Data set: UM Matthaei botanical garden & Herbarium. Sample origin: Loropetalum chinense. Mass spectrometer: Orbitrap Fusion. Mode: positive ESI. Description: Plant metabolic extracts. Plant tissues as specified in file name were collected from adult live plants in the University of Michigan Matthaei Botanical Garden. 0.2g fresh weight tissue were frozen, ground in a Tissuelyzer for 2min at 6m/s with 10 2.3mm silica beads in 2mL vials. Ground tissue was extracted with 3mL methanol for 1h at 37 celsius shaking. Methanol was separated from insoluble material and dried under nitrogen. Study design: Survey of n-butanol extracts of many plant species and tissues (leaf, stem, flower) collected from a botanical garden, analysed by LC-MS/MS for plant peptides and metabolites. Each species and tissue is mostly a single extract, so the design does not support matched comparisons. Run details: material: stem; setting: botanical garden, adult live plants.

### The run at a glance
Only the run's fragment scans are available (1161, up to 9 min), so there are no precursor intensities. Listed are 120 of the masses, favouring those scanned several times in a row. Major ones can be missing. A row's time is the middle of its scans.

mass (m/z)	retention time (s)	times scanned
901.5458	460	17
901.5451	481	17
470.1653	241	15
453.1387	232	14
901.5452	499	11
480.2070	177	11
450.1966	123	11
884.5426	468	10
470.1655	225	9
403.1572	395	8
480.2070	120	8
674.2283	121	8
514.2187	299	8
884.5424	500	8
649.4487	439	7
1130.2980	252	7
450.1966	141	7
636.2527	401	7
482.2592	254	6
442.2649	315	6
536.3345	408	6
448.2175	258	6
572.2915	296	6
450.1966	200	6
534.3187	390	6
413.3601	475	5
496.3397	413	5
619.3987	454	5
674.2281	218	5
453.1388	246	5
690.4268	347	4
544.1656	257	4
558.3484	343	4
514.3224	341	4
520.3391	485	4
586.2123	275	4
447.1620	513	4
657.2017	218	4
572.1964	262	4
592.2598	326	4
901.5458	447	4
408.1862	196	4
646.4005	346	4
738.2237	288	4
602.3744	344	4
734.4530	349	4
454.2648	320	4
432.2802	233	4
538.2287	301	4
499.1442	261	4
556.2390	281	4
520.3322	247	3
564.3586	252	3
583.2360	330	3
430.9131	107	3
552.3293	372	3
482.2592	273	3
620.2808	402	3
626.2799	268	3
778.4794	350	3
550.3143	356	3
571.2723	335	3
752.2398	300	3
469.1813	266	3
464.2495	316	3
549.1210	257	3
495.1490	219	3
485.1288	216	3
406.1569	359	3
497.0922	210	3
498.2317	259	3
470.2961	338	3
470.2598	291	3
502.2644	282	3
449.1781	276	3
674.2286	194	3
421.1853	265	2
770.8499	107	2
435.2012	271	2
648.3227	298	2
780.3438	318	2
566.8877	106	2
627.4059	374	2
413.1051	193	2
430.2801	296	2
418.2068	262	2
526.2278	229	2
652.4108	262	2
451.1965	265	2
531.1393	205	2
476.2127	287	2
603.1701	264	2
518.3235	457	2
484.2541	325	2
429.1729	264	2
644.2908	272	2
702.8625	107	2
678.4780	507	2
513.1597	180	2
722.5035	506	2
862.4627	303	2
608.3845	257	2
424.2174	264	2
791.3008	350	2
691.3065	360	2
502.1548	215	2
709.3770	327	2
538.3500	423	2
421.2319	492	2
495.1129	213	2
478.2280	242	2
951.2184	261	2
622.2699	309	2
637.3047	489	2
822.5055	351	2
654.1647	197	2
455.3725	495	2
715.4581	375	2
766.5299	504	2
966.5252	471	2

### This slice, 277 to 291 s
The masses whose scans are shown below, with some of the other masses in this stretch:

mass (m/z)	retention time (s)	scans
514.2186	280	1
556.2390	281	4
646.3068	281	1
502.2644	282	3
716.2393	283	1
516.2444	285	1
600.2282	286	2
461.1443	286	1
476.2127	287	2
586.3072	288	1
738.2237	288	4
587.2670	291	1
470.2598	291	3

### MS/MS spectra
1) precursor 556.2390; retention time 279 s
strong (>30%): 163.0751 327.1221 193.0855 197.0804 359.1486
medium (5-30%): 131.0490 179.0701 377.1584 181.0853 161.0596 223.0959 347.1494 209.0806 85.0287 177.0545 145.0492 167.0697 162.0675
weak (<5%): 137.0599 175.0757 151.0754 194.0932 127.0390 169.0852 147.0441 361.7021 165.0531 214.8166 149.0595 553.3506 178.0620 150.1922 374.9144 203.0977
C26H38NO12+; most likely C26H34O12 as [M+NH4]+. No structure assigned. Confidence 0.98. Class: Lignan glycosides.
Peak assignments: 377.1584: C20H25O7+ (C6H13NO5 lost); 359.1486: C20H23O6+ (C6H15NO6 lost); 347.1494: C19H23O6+; 223.0959: C12H15O4+; 209.0806: C11H13O4+; 197.0804: C10H13O4+; 193.0855: C11H13O3+; 181.0853: C10H13O3+; 179.0701: C10H11O3+; 177.0545: C10H9O3+; 175.0757: C11H11O2+; 167.0697: C9H11O3+; 163.0751: C10H11O2+; 161.0596: C10H9O2+; 151.0754: C9H11O2+; 145.0492: C6H9O4+; 137.0599: C8H9O2+; 131.0490: C9H7O+; 85.0287: C4H5O2+

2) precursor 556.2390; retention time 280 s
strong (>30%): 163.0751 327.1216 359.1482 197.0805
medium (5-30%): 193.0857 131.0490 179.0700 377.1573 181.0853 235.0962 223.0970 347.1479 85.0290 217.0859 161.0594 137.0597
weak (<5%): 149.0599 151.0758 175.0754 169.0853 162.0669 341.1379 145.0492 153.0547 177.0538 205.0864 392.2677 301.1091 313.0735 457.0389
C26H38NO12+; most likely C26H34O12 as [M+NH4]+. No structure assigned. Confidence 0.98. Class: Lignan glycosides.
Peak assignments: 359.1482: C20H23O6+ (C6H15NO6 lost); 347.1479: C19H23O6+; 235.0962: C13H15O4+; 223.0970: C12H15O4+; 217.0859: C13H13O3+; 197.0805: C10H13O4+; 193.0857: C11H13O3+; 181.0853: C10H13O3+; 179.0700: C10H11O3+; 175.0754: C11H11O2+; 169.0853: C9H13O3+; 163.0751: C10H11O2+; 161.0594: C10H9O2+; 151.0758: C9H11O2+; 149.0599: C9H9O2+; 137.0597: C8H9O2+; 131.0490: C9H7O+; 85.0290: C4H5O2+

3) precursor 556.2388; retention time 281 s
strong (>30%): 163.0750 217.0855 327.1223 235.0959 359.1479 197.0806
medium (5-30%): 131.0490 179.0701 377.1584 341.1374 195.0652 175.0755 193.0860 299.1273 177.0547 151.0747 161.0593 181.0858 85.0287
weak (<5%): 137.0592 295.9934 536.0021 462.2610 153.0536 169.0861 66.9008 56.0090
C26H38NO12+; most likely C26H34O12 as [M+NH4]+. No structure assigned. Confidence 0.95. Class: Lignan glycosides.
Peak assignments: 377.1584: C20H25O7+ (C6H13NO5 lost); 359.1479: C20H23O6+ (C6H15NO6 lost); 299.1273: C18H19O4+; 235.0959: C13H15O4+; 217.0855: C13H13O3+; 197.0806: C10H13O4+; 195.0652: C10H11O4+; 193.0860: C11H13O3+; 181.0858: C10H13O3+; 179.0701: C10H11O3+; 177.0547: C10H9O3+; 175.0755: C11H11O2+; 163.0750: C10H11O2+; 161.0593: C10H9O2+; 151.0747: C9H11O2+; 137.0592: C8H9O2+; 131.0490: C9H7O+; 85.0287: C4H5O2+

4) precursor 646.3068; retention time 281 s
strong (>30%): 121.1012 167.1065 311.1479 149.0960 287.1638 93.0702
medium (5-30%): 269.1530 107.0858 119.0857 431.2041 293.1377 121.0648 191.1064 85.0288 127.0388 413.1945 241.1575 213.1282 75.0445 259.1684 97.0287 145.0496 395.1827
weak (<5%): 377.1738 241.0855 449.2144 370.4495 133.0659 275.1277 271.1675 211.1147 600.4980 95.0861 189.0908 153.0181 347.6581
Best ion formula, uncertain: C30H48NO14+. Confidence 0.59.
Peak assignments: 311.1479: C16H23O6+; 293.1377: C16H21O5+; 287.1638: C18H23O3+; 269.1530: C18H21O2+; 259.1684: C17H23O2+; 241.0855: C15H13O3+; 213.1282: C15H17O+; 191.1064: C12H15O2+; 167.1065: C10H15O2+; 149.0960: C10H13O+; 145.0496: C6H9O4+; 127.0388: C6H7O3+; 121.1012: C9H13+; 121.0648: C8H9O+; 119.0857: C9H11+; 107.0858: C8H11+; 97.0287: C5H5O2+; 93.0702: C7H9+; 85.0288: C4H5O2+; 75.0445: C3H7O2+

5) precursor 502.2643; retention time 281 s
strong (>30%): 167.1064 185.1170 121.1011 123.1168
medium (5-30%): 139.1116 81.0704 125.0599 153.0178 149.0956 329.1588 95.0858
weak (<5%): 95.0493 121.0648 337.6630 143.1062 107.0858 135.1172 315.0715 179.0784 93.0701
C24H40NO10+; most likely C24H36O10 as [M+NH4]+. No structure assigned. Confidence 0.99.
Peak assignments: 329.1588: C16H25O7+ (C8H15NO3 lost); 185.1170: C10H17O3+; 167.1064: C10H15O2+; 153.0178: C7H5O4+; 149.0956: C10H13O+; 139.1116: C9H15O+; 125.0599: C7H9O2+; 123.1168: C9H15+; 121.1011: C9H13+; 95.0858: C7H11+; 81.0704: C6H9+

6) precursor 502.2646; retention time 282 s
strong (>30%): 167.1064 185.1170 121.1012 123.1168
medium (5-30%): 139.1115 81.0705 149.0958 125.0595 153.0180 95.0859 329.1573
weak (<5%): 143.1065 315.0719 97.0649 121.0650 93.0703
C24H40NO10+; most likely C24H36O10 as [M+NH4]+. No structure assigned. Confidence 0.99.
Peak assignments: 185.1170: C10H17O3+; 167.1064: C10H15O2+; 153.0180: C7H5O4+; 149.0958: C10H13O+; 143.1065: C8H15O2+; 139.1115: C9H15O+; 125.0595: C7H9O2+; 123.1168: C9H15+; 121.1012: C9H13+; 95.0859: C7H11+; 81.0705: C6H9+

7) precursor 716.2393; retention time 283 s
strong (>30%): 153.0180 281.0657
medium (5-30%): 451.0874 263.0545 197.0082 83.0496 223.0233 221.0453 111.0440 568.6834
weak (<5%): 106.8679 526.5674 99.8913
Best ion formula, uncertain: C31H42NO18+. Confidence 0.65.
Peak assignments: 451.0874: C20H19O12+; 281.0657: C13H13O7+; 263.0545: C13H11O6+; 223.0233: C10H7O6+; 221.0453: C11H9O5+; 197.0082: C8H5O6+; 153.0180: C7H5O4+; 111.0440: C6H7O2+; 83.0496: C5H7O+

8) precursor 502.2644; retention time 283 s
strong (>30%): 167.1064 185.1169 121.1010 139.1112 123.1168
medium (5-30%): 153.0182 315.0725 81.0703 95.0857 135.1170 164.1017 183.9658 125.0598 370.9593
C24H40NO10+; most likely C24H36O10 as [M+NH4]+. No structure assigned. Confidence 0.99.
Peak assignments: 185.1169: C10H17O3+; 167.1064: C10H15O2+; 153.0182: C7H5O4+; 139.1112: C9H15O+; 135.1170: C10H15+; 125.0598: C7H9O2+; 123.1168: C9H15+; 121.1010: C9H13+; 95.0857: C7H11+; 81.0703: C6H9+

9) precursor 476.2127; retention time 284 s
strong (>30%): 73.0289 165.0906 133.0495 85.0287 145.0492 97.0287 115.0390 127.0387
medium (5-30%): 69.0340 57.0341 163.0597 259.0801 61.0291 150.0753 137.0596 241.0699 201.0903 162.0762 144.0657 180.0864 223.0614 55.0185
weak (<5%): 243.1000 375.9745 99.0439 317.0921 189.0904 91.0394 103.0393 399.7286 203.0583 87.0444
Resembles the [M+NH4]+ spectrum of Glucopyranoside, 2-phenylethyl 2-O-beta-D-xylopyranosyl- (OCC1OC(OCCc2ccccc2)C(OC2OCC(O)C(O)C2O)C(O)C1O, m/z 434.2021); the precursor differs by +C2H2O. (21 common, 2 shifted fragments) Ion C21H34NO11+, neutral C21H30O11. Treat the relationship as a lead only.
Peak assignments: 241.0699: C11H13O6+; 201.0903: C13H13O2+; 189.0904: C12H13O2+; 180.0864: C6H14NO5+; 163.0597: C6H11O5+; 150.0753: C5H12NO4+; 145.0492: C6H9O4+; 133.0495: C5H9O4+; 127.0387: C6H7O3+; 115.0390: C5H7O3+; 103.0393: C4H7O3+; 99.0439: C5H7O2+; 97.0287: C5H5O2+; 91.0394: C3H7O3+; 87.0444: C4H7O2+; 85.0287: C4H5O2+; 73.0289: C3H5O2+; 69.0340: C4H5O+; 61.0291: C2H5O2+; 57.0341: C3H5O+; 55.0185: C3H3O+

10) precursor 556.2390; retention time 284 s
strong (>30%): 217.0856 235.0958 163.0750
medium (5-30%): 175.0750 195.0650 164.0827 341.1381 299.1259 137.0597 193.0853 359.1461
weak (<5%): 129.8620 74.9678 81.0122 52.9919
C26H38NO12+; most likely C26H34O12 as [M+NH4]+. No structure assigned. Confidence 0.99.
Peak assignments: 235.0958: C13H15O4+; 217.0856: C13H13O3+; 195.0650: C10H11O4+; 193.0853: C11H13O3+; 175.0750: C11H11O2+; 164.0827: C10H12O2+•; 163.0750: C10H11O2+; 137.0597: C8H9O2+

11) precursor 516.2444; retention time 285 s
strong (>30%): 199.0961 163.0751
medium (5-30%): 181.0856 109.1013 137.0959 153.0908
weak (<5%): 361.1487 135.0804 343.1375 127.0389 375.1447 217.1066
Best ion formula, uncertain: C24H38NO11+. A better scan would help confirm this. Confidence 0.59.
Peak assignments: 361.1487: C16H25O9+ (C8H13NO2 lost); 199.0961: C10H15O4+; 181.0856: C10H13O3+; 163.0751: C10H11O2+; 153.0908: C9H13O2+; 137.0959: C9H13O+; 135.0804: C9H11O+; 109.1013: C8H13+

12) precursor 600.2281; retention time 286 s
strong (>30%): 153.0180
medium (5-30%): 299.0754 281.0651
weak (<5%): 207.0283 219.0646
C27H38NO14+; most likely C27H34O14 as [M+NH4]+. No structure assigned. Confidence 0.88. Class: Benzene and substituted derivatives.
Peak assignments: 299.0754: C13H15O8+; 281.0651: C13H13O7+; 153.0180: C7H5O4+

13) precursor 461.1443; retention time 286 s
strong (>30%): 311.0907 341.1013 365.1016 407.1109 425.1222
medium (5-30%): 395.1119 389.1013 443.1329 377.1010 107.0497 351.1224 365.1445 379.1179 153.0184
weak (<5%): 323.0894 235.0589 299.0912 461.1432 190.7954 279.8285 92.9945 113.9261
C23H25O10+; most likely C23H24O10 as [M+H]+. No structure assigned. Confidence 0.99.
Peak assignments: 461.1432: C23H25O10+ precursor; 443.1329: C23H23O9+ (H2O lost); 425.1222: C23H21O8+ (2 H2O lost); 395.1119: C22H19O7+; 389.1013: C23H17O6+; 379.1179: C22H19O6+; 377.1010: C22H17O6+; 365.1016: C21H17O6+; 351.1224: C21H19O5+ (C2H6O5 lost); 341.1013: C19H17O6+ (C4H8O4 lost); 311.0907: C18H15O5+ (C5H10O5 lost); 299.0912: C17H15O5+ (C6H10O5 lost); 153.0184: C7H5O4+; 107.0497: C7H7O+

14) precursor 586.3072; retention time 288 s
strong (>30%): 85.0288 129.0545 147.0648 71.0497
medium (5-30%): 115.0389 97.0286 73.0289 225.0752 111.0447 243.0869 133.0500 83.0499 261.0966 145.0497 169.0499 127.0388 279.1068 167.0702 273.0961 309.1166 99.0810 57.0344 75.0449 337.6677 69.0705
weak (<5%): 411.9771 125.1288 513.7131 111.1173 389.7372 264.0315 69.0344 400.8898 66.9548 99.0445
C25H48NO14+; most likely C25H44O14 as [M+NH4]+. No structure assigned. Confidence 0.98.
Peak assignments: 279.1068: C11H19O8+; 273.0961: C12H17O7+; 261.0966: C11H17O7+; 243.0869: C11H15O6+; 225.0752: C11H13O5+; 169.0499: C8H9O4+; 167.0702: C9H11O3+; 147.0648: C6H11O4+; 145.0497: C6H9O4+; 133.0500: C5H9O4+; 129.0545: C6H9O3+; 127.0388: C6H7O3+; 115.0389: C5H7O3+; 111.0447: C6H7O2+; 99.0810: C6H11O+; 97.0286: C5H5O2+; 85.0288: C4H5O2+; 83.0499: C5H7O+; 75.0449: C3H7O2+; 73.0289: C3H5O2+; 71.0497: C4H7O+; 69.0705: C5H9+; 57.0344: C3H5O+

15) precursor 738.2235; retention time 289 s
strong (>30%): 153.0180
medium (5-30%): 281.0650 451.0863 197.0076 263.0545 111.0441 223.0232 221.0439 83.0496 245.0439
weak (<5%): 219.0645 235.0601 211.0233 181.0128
Candidate ion formulas, none certain: C33H40NO18+ 0.88. If right, neutral C33H36O18, [M+NH4]+. If C33H40NO18+: assigned product ions: 451.0863 C20H19O12+, 281.0650 C13H13O7+, 263.0545 C13H11O6+, 245.0439 C13H9O5+, 223.0232 C10H7O6+, 221.0439 C11H9O5+, 197.0076 C8H5O6+, 153.0180 C7H5O4+, 111.0441 C6H7O2+, 83.0496 C5H7O+. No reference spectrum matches.

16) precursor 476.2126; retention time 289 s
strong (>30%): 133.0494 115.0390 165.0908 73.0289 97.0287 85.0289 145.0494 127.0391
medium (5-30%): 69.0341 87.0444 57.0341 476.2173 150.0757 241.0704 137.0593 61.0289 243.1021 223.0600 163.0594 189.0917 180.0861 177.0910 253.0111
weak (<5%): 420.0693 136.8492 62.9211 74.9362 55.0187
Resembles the [M+NH4]+ spectrum of a known compound (CC(C)=CCc1cc(OC2OC(COC3OCC(O)(CO)C3O)C(O)C(O)C2O)ccc1O, m/z 490.2283); the precursor differs by -CH2. 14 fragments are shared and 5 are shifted. So [M+NH4]+ of C21H30O11. The scaffold is a hypothesis.
Peak assignments: 476.2173: C21H34NO11+ precursor; 243.1021: C15H15O3+; 241.0704: C11H13O6+; 223.0600: C11H11O5+; 189.0917: C12H13O2+; 180.0861: C6H14NO5+; 177.0910: C11H13O2+; 165.0908: C10H13O2+; 163.0594: C6H11O5+; 150.0757: C5H12NO4+; 145.0494: C6H9O4+; 133.0494: C5H9O4+; 127.0391: C6H7O3+; 115.0390: C5H7O3+; 97.0287: C5H5O2+; 87.0444: C4H7O2+; 85.0289: C4H5O2+; 73.0289: C3H5O2+; 69.0341: C4H5O+; 61.0289: C2H5O2+; 57.0341: C3H5O+; 55.0187: C3H3O+

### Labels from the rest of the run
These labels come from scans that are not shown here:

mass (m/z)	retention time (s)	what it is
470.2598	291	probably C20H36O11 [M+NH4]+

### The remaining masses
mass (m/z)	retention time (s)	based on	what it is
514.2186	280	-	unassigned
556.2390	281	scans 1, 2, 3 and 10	probably C26H34O12 [M+NH4]+
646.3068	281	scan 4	tentatively C30H48NO14+
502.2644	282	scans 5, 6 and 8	probably C24H36O10 [M+NH4]+
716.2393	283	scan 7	tentatively C31H42NO18+
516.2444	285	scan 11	tentatively C24H38NO11+
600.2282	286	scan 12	probably C27H34O14 [M+NH4]+
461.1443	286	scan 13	probably C23H24O10 [M+H]+
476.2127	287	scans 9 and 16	probably C21H30O11 [M+NH4]+
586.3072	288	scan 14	probably C25H44O14 [M+NH4]+
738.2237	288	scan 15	unassigned
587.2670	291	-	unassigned